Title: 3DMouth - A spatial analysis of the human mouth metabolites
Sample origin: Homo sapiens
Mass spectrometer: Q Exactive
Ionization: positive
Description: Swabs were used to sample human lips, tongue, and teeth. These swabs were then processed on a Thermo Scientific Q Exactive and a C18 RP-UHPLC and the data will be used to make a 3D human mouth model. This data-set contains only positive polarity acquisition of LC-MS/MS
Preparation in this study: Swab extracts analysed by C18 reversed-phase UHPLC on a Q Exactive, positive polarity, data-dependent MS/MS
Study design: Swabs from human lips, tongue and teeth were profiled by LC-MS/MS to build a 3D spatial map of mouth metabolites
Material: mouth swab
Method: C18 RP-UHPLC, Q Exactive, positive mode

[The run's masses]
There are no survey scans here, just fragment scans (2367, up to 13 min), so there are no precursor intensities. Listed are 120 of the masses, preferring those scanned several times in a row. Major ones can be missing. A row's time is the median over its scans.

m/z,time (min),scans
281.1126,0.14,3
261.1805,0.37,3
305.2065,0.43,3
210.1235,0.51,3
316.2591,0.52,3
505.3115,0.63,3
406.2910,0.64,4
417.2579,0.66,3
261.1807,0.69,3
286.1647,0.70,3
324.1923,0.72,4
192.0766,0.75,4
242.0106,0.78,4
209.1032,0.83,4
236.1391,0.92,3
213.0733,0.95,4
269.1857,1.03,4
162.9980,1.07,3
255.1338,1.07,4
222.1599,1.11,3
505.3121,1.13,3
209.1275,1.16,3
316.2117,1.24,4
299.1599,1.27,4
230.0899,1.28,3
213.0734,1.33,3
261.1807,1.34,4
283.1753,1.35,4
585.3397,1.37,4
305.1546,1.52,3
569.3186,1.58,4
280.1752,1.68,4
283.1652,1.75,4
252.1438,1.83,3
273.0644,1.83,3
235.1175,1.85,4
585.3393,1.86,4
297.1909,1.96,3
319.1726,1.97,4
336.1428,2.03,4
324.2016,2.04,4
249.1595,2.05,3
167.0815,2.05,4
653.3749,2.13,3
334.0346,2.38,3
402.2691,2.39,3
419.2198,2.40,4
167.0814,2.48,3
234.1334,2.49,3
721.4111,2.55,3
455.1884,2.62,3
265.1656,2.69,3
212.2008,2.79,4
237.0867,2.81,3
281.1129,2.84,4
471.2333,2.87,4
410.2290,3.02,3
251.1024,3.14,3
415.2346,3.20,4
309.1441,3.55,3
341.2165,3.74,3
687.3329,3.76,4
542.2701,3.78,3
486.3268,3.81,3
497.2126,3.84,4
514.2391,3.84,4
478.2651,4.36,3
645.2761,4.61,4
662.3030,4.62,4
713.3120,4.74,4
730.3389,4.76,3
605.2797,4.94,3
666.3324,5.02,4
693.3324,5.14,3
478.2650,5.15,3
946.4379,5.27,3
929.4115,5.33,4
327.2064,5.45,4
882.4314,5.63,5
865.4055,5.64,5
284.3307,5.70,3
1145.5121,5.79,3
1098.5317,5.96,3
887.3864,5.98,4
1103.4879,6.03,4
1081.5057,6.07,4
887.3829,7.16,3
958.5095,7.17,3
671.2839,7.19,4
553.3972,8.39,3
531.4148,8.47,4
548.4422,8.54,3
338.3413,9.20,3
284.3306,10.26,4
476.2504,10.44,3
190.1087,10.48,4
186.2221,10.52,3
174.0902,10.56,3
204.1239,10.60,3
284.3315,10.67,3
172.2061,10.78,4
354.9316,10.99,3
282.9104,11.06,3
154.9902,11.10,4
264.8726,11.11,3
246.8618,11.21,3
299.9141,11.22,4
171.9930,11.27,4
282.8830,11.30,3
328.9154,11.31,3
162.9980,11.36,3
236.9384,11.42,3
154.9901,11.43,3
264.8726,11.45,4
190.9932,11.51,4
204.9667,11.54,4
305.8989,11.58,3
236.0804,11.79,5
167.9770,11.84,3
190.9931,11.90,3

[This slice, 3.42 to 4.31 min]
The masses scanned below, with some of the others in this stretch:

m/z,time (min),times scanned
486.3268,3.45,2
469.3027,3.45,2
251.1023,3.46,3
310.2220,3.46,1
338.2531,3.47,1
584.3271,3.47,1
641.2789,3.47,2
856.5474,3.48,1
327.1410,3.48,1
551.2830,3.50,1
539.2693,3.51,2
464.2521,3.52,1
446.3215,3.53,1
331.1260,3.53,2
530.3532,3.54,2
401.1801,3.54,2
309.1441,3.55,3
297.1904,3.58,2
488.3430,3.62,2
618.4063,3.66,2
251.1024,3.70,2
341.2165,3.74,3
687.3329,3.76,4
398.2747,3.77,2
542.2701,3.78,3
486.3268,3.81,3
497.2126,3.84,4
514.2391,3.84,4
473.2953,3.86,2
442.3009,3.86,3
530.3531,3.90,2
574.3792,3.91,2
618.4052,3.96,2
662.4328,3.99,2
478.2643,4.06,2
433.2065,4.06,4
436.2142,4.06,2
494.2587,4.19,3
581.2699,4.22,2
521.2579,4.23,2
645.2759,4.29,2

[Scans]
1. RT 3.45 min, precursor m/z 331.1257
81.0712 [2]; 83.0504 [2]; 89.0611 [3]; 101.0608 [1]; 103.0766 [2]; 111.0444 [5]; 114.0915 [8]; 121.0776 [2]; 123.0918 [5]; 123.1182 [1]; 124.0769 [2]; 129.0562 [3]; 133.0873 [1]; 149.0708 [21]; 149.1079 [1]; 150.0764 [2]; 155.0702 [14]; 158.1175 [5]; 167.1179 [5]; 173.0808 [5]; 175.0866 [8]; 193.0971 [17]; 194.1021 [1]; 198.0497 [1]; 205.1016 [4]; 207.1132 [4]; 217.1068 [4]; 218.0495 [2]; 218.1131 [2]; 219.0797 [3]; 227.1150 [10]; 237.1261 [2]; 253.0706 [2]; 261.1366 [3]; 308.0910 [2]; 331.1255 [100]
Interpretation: Ion C15H20N2NaO5+, likely [M+Na]+ of C15H20N2O5; structure open. Another ion of the same compound would help confirm this.
Fragment ions: 331.1255: C15H20N2NaO5+ (precursor); 237.1261: C12H17N2O3+ (C3H3NaO2 lost); 227.1150: C12H16N2NaO+; 218.1131: C11H17NNaO2+; 158.1175: C8H16NO2+; 149.1079: C9H13N2+; 149.0708: C8H9N2O+; 133.0873: C6H13O3+; 129.0562: C6H9O3+; 124.0769: C7H10NO+; 123.1182: C9H15+; 123.0918: C7H11N2+; 121.0776: C7H9N2+; 114.0915: C6H12NO+; 111.0444: C6H7O2+; 103.0766: C5H11O2+; 101.0608: C5H9O2+; 89.0611: C4H9O2+; 83.0504: C5H7O+; 81.0712: C6H9+

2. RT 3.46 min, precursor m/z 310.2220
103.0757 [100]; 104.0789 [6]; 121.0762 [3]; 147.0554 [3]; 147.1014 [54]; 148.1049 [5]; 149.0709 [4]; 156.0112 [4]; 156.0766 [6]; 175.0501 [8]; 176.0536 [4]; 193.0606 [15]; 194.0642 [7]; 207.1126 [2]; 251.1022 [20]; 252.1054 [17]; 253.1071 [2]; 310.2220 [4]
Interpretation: Candidate ion formulas, none certain: C14H32NO6+ 0.14.

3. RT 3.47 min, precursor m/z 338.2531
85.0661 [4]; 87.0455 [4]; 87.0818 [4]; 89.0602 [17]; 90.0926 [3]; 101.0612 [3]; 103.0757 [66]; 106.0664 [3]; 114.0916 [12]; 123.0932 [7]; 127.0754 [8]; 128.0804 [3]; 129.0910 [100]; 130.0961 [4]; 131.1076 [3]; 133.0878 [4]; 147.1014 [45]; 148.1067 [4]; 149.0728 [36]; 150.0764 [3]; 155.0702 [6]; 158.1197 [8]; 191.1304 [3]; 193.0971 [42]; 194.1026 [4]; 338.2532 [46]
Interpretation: Tentative composition C16H36NO6+. Another ion of the same compound would help confirm this.
Fragment ions: 338.2532: C16H36NO6+ (precursor); 158.1197: C8H16NO2+; 147.1014: C7H15O3+; 129.0910: C7H13O2+; 127.0754: C7H11O2+; 114.0916: C6H12NO+; 103.0757: C5H11O2+; 89.0602: C4H9O2+; 87.0818: C5H11O+; 87.0455: C4H7O2+; 85.0661: C5H9O+

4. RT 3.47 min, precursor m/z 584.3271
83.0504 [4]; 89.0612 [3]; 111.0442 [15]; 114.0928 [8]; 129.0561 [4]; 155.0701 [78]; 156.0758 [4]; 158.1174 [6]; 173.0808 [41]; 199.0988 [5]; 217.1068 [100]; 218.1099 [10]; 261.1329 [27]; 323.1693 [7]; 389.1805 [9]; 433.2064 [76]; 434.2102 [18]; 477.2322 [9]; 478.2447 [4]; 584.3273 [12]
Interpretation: Ion C26H50NO13+, likely [M+NH4]+ of C26H46O13; structure open.
Chance of each structure for C26H46O13 [M+NH4]+: 0.12 CCOCCOCCOC(=O)CCCCC(=O)OCCOCCOC(=O)CCCCC(=O)OCCOCCO (in silico); 0.88 other
Fragment ions: 584.3273: C26H50NO13+ (precursor); 323.1693: C14H27O8+; 261.1329: C12H21O6+; 217.1068: C10H17O5+; 199.0988: C10H15O4+; 158.1174: C8H16NO2+; 129.0561: C6H9O3+; 111.0442: C6H7O2+

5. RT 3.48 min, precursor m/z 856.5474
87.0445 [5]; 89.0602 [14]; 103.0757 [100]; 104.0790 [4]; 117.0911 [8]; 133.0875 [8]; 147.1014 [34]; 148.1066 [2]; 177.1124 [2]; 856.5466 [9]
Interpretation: Tentatively COCCOCCOCCOCCOCCOCCOCCOCCOCCOCCOCCOCCOCCOCCOCCOCCOCCOCCOC (C38H78O19, [M+NH4]+). Likely class: Organooxygen compounds.
Chance of each structure for C38H78O19 [M+NH4]+: 0.66 COCCOCCOCCOCCOCCOCCOCCOCCOCCOCCOCCOCCOCCOCCOCCOCCOCCOCCOC; 0.34 other
Fragment ions: 856.5466: C38H82NO19+ (precursor); 147.1014: C7H15O3+; 133.0875: C6H13O3+; 117.0911: C6H13O2+; 103.0757: C5H11O2+; 89.0602: C4H9O2+; 87.0445: C4H7O2+

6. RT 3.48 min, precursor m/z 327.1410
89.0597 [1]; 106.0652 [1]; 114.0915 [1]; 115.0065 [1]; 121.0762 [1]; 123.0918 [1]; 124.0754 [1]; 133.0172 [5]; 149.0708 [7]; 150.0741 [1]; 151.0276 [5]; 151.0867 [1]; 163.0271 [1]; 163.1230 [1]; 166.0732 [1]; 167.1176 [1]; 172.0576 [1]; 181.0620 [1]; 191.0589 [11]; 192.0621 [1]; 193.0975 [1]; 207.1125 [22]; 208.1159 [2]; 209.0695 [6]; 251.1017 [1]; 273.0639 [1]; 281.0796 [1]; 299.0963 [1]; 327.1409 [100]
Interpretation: Reads as calcium adduct ion (CaC14H27N2O2S+).

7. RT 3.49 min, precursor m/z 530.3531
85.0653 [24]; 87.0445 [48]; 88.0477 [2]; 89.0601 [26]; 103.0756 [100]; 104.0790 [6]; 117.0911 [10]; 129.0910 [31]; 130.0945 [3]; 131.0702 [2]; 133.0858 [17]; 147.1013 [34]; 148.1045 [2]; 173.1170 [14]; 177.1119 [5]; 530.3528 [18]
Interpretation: Tentatively C=CCOCCOCCOCCOCCOCCOCCOCCOCCOCCOCCOC (C24H48O11, [M+NH4]+).
Chance of each structure for C24H48O11 [M+NH4]+: 0.52 C=CCOCCOCCOCCOCCOCCOCCOCCOCCOCCOCCOC; 0.03 C=COCCCOCCOCCOCCOCCOCCOCCOCCOCCOCCOC; 0.45 other
Fragment ions: 530.3528: C24H52NO11+ (precursor); 177.1119: C8H17O4+; 173.1170: C9H17O3+; 147.1013: C7H15O3+; 133.0858: C6H13O3+; 129.0910: C7H13O2+; 117.0911: C6H13O2+; 103.0756: C5H11O2+; 89.0601: C4H9O2+; 87.0445: C4H7O2+; 85.0653: C5H9O+

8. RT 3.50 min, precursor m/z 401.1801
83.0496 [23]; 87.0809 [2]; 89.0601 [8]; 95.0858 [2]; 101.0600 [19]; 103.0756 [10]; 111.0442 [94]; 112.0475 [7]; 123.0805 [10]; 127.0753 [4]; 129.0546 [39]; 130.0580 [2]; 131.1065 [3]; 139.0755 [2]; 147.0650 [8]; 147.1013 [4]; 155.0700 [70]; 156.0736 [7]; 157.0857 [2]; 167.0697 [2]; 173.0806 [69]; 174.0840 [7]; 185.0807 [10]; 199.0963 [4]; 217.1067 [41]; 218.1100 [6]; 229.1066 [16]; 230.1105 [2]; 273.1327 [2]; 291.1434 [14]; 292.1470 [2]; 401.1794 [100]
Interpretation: Ion C17H30NaO9+, likely [M+Na]+ of C17H30O9; structure open. Another ion of the same compound would help confirm this.
Fragment ions: 401.1794: C17H30NaO9+ (precursor); 147.0650: C6H11O4+; 129.0546: C6H9O3+; 123.0805: C8H11O+; 111.0442: C6H7O2+; 103.0756: C5H11O2+; 101.0600: C5H9O2+; 89.0601: C4H9O2+; 83.0496: C5H7O+

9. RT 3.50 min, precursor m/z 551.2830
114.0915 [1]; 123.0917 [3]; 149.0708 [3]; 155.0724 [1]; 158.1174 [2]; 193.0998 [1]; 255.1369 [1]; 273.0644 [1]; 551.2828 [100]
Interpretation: Comes out with scan 7, and together they fit one molecule, C24H48O11, as [M+NH4]+ there and [M+K]+ here. So this ion is probably C24H48KO11+.

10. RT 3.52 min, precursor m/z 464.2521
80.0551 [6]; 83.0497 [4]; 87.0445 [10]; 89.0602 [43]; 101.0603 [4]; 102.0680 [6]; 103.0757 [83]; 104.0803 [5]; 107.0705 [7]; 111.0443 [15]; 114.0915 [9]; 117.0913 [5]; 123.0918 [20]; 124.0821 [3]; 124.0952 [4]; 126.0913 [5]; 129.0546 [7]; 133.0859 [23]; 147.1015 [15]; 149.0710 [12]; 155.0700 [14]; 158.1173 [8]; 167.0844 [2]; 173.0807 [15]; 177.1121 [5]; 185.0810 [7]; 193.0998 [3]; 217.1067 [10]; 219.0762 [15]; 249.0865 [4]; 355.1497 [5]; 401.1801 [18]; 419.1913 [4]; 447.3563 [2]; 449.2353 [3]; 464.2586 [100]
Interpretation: Low-mass fragments fit 89.0602 C4H9O2+, 87.0445 C4H7O2+.

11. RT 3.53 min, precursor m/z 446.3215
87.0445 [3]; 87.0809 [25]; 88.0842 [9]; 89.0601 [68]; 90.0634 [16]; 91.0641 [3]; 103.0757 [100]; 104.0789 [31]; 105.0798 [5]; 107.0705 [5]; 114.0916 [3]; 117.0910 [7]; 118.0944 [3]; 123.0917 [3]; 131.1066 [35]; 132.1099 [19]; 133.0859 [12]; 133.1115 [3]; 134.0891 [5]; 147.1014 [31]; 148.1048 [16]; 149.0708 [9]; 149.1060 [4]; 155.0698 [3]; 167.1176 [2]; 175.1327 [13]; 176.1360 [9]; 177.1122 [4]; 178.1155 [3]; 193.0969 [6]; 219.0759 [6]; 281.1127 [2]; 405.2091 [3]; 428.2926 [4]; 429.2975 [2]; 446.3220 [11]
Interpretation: Ion C20H46NO9+, likely [M+NH4]+ of C20H42O9; structure open. The selected precursor is its M+2 isotope peak.

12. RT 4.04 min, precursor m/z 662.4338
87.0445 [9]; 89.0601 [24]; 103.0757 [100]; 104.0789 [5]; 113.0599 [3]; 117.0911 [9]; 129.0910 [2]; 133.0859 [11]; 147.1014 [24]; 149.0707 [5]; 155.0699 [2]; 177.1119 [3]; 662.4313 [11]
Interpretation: Ion C30H64NO14+, likely [M+NH4]+ of C30H60O14; structure open.
Fragment ions: 662.4313: C30H64NO14+ (precursor); 147.1014: C7H15O3+; 133.0859: C6H13O3+; 117.0911: C6H13O2+; 103.0757: C5H11O2+; 89.0601: C4H9O2+; 87.0445: C4H7O2+

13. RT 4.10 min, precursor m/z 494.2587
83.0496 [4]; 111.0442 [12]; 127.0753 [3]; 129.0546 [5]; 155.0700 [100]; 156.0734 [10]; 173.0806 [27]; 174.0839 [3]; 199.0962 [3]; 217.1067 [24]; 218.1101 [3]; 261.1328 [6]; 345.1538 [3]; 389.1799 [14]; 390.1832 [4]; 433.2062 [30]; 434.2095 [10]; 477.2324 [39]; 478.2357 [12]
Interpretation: Ion C22H40NO11+, likely [M+NH4]+ of C22H36O11; structure open. Likely class: Carboxylic acids and derivatives.
Fragment ions: 477.2324: C22H37O11+ (NH3 lost); 433.2062: C20H33O10+ (C2H7NO lost); 389.1799: C18H29O9+; 261.1328: C12H21O6+; 217.1067: C10H17O5+; 129.0546: C6H9O3+; 111.0442: C6H7O2+; 83.0496: C5H7O+

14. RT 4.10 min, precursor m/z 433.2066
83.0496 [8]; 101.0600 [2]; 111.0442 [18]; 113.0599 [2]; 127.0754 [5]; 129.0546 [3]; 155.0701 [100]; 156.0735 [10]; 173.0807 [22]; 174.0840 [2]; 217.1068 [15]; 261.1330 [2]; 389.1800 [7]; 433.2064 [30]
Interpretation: Ion formula C20H33O10+; adduct and structure open. Likely class: Carboxylic acids and derivatives. May be an in-source fragment.
Fragment ions: 433.2064: C20H33O10+ (precursor); 389.1800: C18H29O9+ (C2H4O lost); 217.1068: C10H17O5+; 127.0754: C7H11O2+; 111.0442: C6H7O2+; 83.0496: C5H7O+

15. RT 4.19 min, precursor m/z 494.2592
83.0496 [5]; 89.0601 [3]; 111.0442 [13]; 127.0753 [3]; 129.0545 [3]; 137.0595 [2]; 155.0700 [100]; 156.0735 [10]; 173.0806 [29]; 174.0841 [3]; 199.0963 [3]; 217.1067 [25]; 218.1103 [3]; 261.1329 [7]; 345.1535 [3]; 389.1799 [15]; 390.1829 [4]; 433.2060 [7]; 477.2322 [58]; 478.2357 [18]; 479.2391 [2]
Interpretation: Ion C22H40NO11+, likely [M+NH4]+ of C22H36O11; structure open. Likely class: Carboxylic acids and derivatives.
Fragment ions: 477.2322: C22H37O11+ (NH3 lost); 433.2060: C20H33O10+ (C2H7NO lost); 389.1799: C18H29O9+; 261.1329: C12H21O6+; 217.1067: C10H17O5+; 111.0442: C6H7O2+; 83.0496: C5H7O+

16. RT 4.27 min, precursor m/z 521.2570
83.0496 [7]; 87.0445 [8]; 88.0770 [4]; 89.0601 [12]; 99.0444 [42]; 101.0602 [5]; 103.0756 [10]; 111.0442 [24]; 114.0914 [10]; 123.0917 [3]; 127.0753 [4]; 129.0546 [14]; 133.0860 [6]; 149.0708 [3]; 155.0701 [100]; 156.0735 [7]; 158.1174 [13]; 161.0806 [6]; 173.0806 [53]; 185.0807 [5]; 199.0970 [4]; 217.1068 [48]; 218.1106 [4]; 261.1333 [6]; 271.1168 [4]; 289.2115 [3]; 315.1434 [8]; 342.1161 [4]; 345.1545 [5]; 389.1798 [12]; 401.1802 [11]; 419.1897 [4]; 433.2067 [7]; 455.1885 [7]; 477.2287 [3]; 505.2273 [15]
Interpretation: Ion C24H41O12+, likely [M+H]+ of C24H40O12; structure open. Likely class: Carboxylic acids and derivatives.
Fragment ions: 505.2273: C23H37O12+ (CH4 lost); 455.1885: C22H31O10+; 433.2067: C20H33O10+ (C4H8O2 lost); 401.1802: C19H29O9+; 389.1798: C18H29O9+; 345.1545: C16H25O8+; 315.1434: C15H23O7+; 271.1168: C13H19O6+; 261.1333: C12H21O6+; 217.1068: C10H17O5+; 185.0807: C9H13O4+; 161.0806: C7H13O4+; 133.0860: C6H13O3+; 129.0546: C6H9O3+; 127.0753: C7H11O2+; 111.0442: C6H7O2+; 103.0756: C5H11O2+; 101.0602: C5H9O2+; 99.0444: C5H7O2+; 89.0601: C4H9O2+; 87.0445: C4H7O2+; 83.0496: C5H7O+

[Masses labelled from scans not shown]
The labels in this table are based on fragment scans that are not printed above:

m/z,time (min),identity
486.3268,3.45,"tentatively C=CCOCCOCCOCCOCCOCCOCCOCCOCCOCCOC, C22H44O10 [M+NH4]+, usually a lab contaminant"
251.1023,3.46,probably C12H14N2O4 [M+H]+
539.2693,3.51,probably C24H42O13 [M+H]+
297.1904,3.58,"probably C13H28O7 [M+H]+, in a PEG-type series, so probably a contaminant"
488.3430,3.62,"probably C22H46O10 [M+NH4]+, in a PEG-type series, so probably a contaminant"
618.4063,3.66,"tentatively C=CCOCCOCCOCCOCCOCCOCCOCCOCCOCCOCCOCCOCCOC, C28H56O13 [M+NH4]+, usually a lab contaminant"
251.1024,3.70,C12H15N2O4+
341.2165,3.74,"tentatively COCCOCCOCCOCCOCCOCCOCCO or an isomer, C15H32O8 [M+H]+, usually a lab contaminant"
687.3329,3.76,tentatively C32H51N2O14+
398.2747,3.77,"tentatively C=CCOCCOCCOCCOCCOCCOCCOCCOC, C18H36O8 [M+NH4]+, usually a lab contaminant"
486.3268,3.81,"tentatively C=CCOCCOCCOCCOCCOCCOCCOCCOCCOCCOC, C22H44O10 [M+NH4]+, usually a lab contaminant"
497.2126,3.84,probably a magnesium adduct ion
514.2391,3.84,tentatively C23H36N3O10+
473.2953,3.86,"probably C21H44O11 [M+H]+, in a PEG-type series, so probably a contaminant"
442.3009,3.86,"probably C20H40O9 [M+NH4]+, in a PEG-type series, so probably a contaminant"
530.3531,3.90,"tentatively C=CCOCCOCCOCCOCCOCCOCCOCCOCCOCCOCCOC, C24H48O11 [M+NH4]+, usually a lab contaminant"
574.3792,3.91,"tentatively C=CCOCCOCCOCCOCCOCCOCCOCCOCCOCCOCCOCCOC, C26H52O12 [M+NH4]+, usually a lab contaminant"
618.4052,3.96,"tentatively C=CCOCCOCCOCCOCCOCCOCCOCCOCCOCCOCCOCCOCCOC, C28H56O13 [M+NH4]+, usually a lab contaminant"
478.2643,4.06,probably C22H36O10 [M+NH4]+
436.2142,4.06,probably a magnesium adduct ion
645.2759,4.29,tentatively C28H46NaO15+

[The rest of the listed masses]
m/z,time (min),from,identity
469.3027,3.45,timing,"probably [M+H]+ of the molecule that gives 486.3268 (tentatively C=CCOCCOCCOCCOCCOCCOCCOCCOCCOCCOC), usually a lab contaminant"
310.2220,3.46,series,"probably an ethoxylated polymer, one of a series 44.026 Da apart in neutral mass"
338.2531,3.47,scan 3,"tentatively C16H36NO6+, in a PEG-type series, so probably a contaminant"
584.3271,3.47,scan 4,probably C26H46O13 [M+NH4]+
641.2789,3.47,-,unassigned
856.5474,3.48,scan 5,"tentatively COCCOCCOCCOCCOCCOCCOCCOCCOCCOCCOCCOCCOCCOCCOCCOCCOCCOCCOC, C38H78O19 [M+NH4]+, usually a lab contaminant"
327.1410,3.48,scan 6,probably a calcium adduct ion
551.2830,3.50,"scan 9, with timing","probably [M+K]+ of the molecule that gives 530.3532 (tentatively C=CCOCCOCCOCCOCCOCCOCCOCCOCCOCCOCCOC), usually a lab contaminant"
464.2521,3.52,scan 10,unassigned
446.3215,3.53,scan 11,perhaps an isotope peak of C20H46NO9+
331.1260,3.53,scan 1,probably C15H20N2O5 [M+Na]+
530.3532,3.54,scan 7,"tentatively C=CCOCCOCCOCCOCCOCCOCCOCCOCCOCCOCCOC, C24H48O11 [M+NH4]+, usually a lab contaminant"
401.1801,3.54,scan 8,probably C17H30O9 [M+Na]+
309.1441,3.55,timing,probably [M+H]+ of the molecule that gives 331.1260 (C15H20N2O5)
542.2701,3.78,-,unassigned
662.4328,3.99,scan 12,"probably C30H60O14 [M+NH4]+, in a PEG-type series, so probably a contaminant"
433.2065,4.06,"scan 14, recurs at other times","C20H33O10+ (perhaps background, or a peak's tail)"
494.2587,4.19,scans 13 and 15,probably C22H36O11 [M+NH4]+
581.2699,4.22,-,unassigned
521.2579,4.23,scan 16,probably C24H40O12 [M+H]+

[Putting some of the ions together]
- At 3.45 min, 2 masses probably come from one molecule, tentatively C=CCOCCOCCOCCOCCOCCOCCOCCOCCOCCOC (C22H44O10), usually a lab contaminant: 486.3268 [M+NH4]+ and 469.3027 [M+H]+.
- At 3.53 min, 2 masses probably come from one molecule, C15H20N2O5: 331.1260 [M+Na]+ and 309.1441 [M+H]+.
- At 3.54 min, 2 masses probably come from one molecule, tentatively C=CCOCCOCCOCCOCCOCCOCCOCCOCCOCCOCCOC (C24H48O11), usually a lab contaminant: 530.3532 [M+NH4]+ and 551.2830 [M+K]+.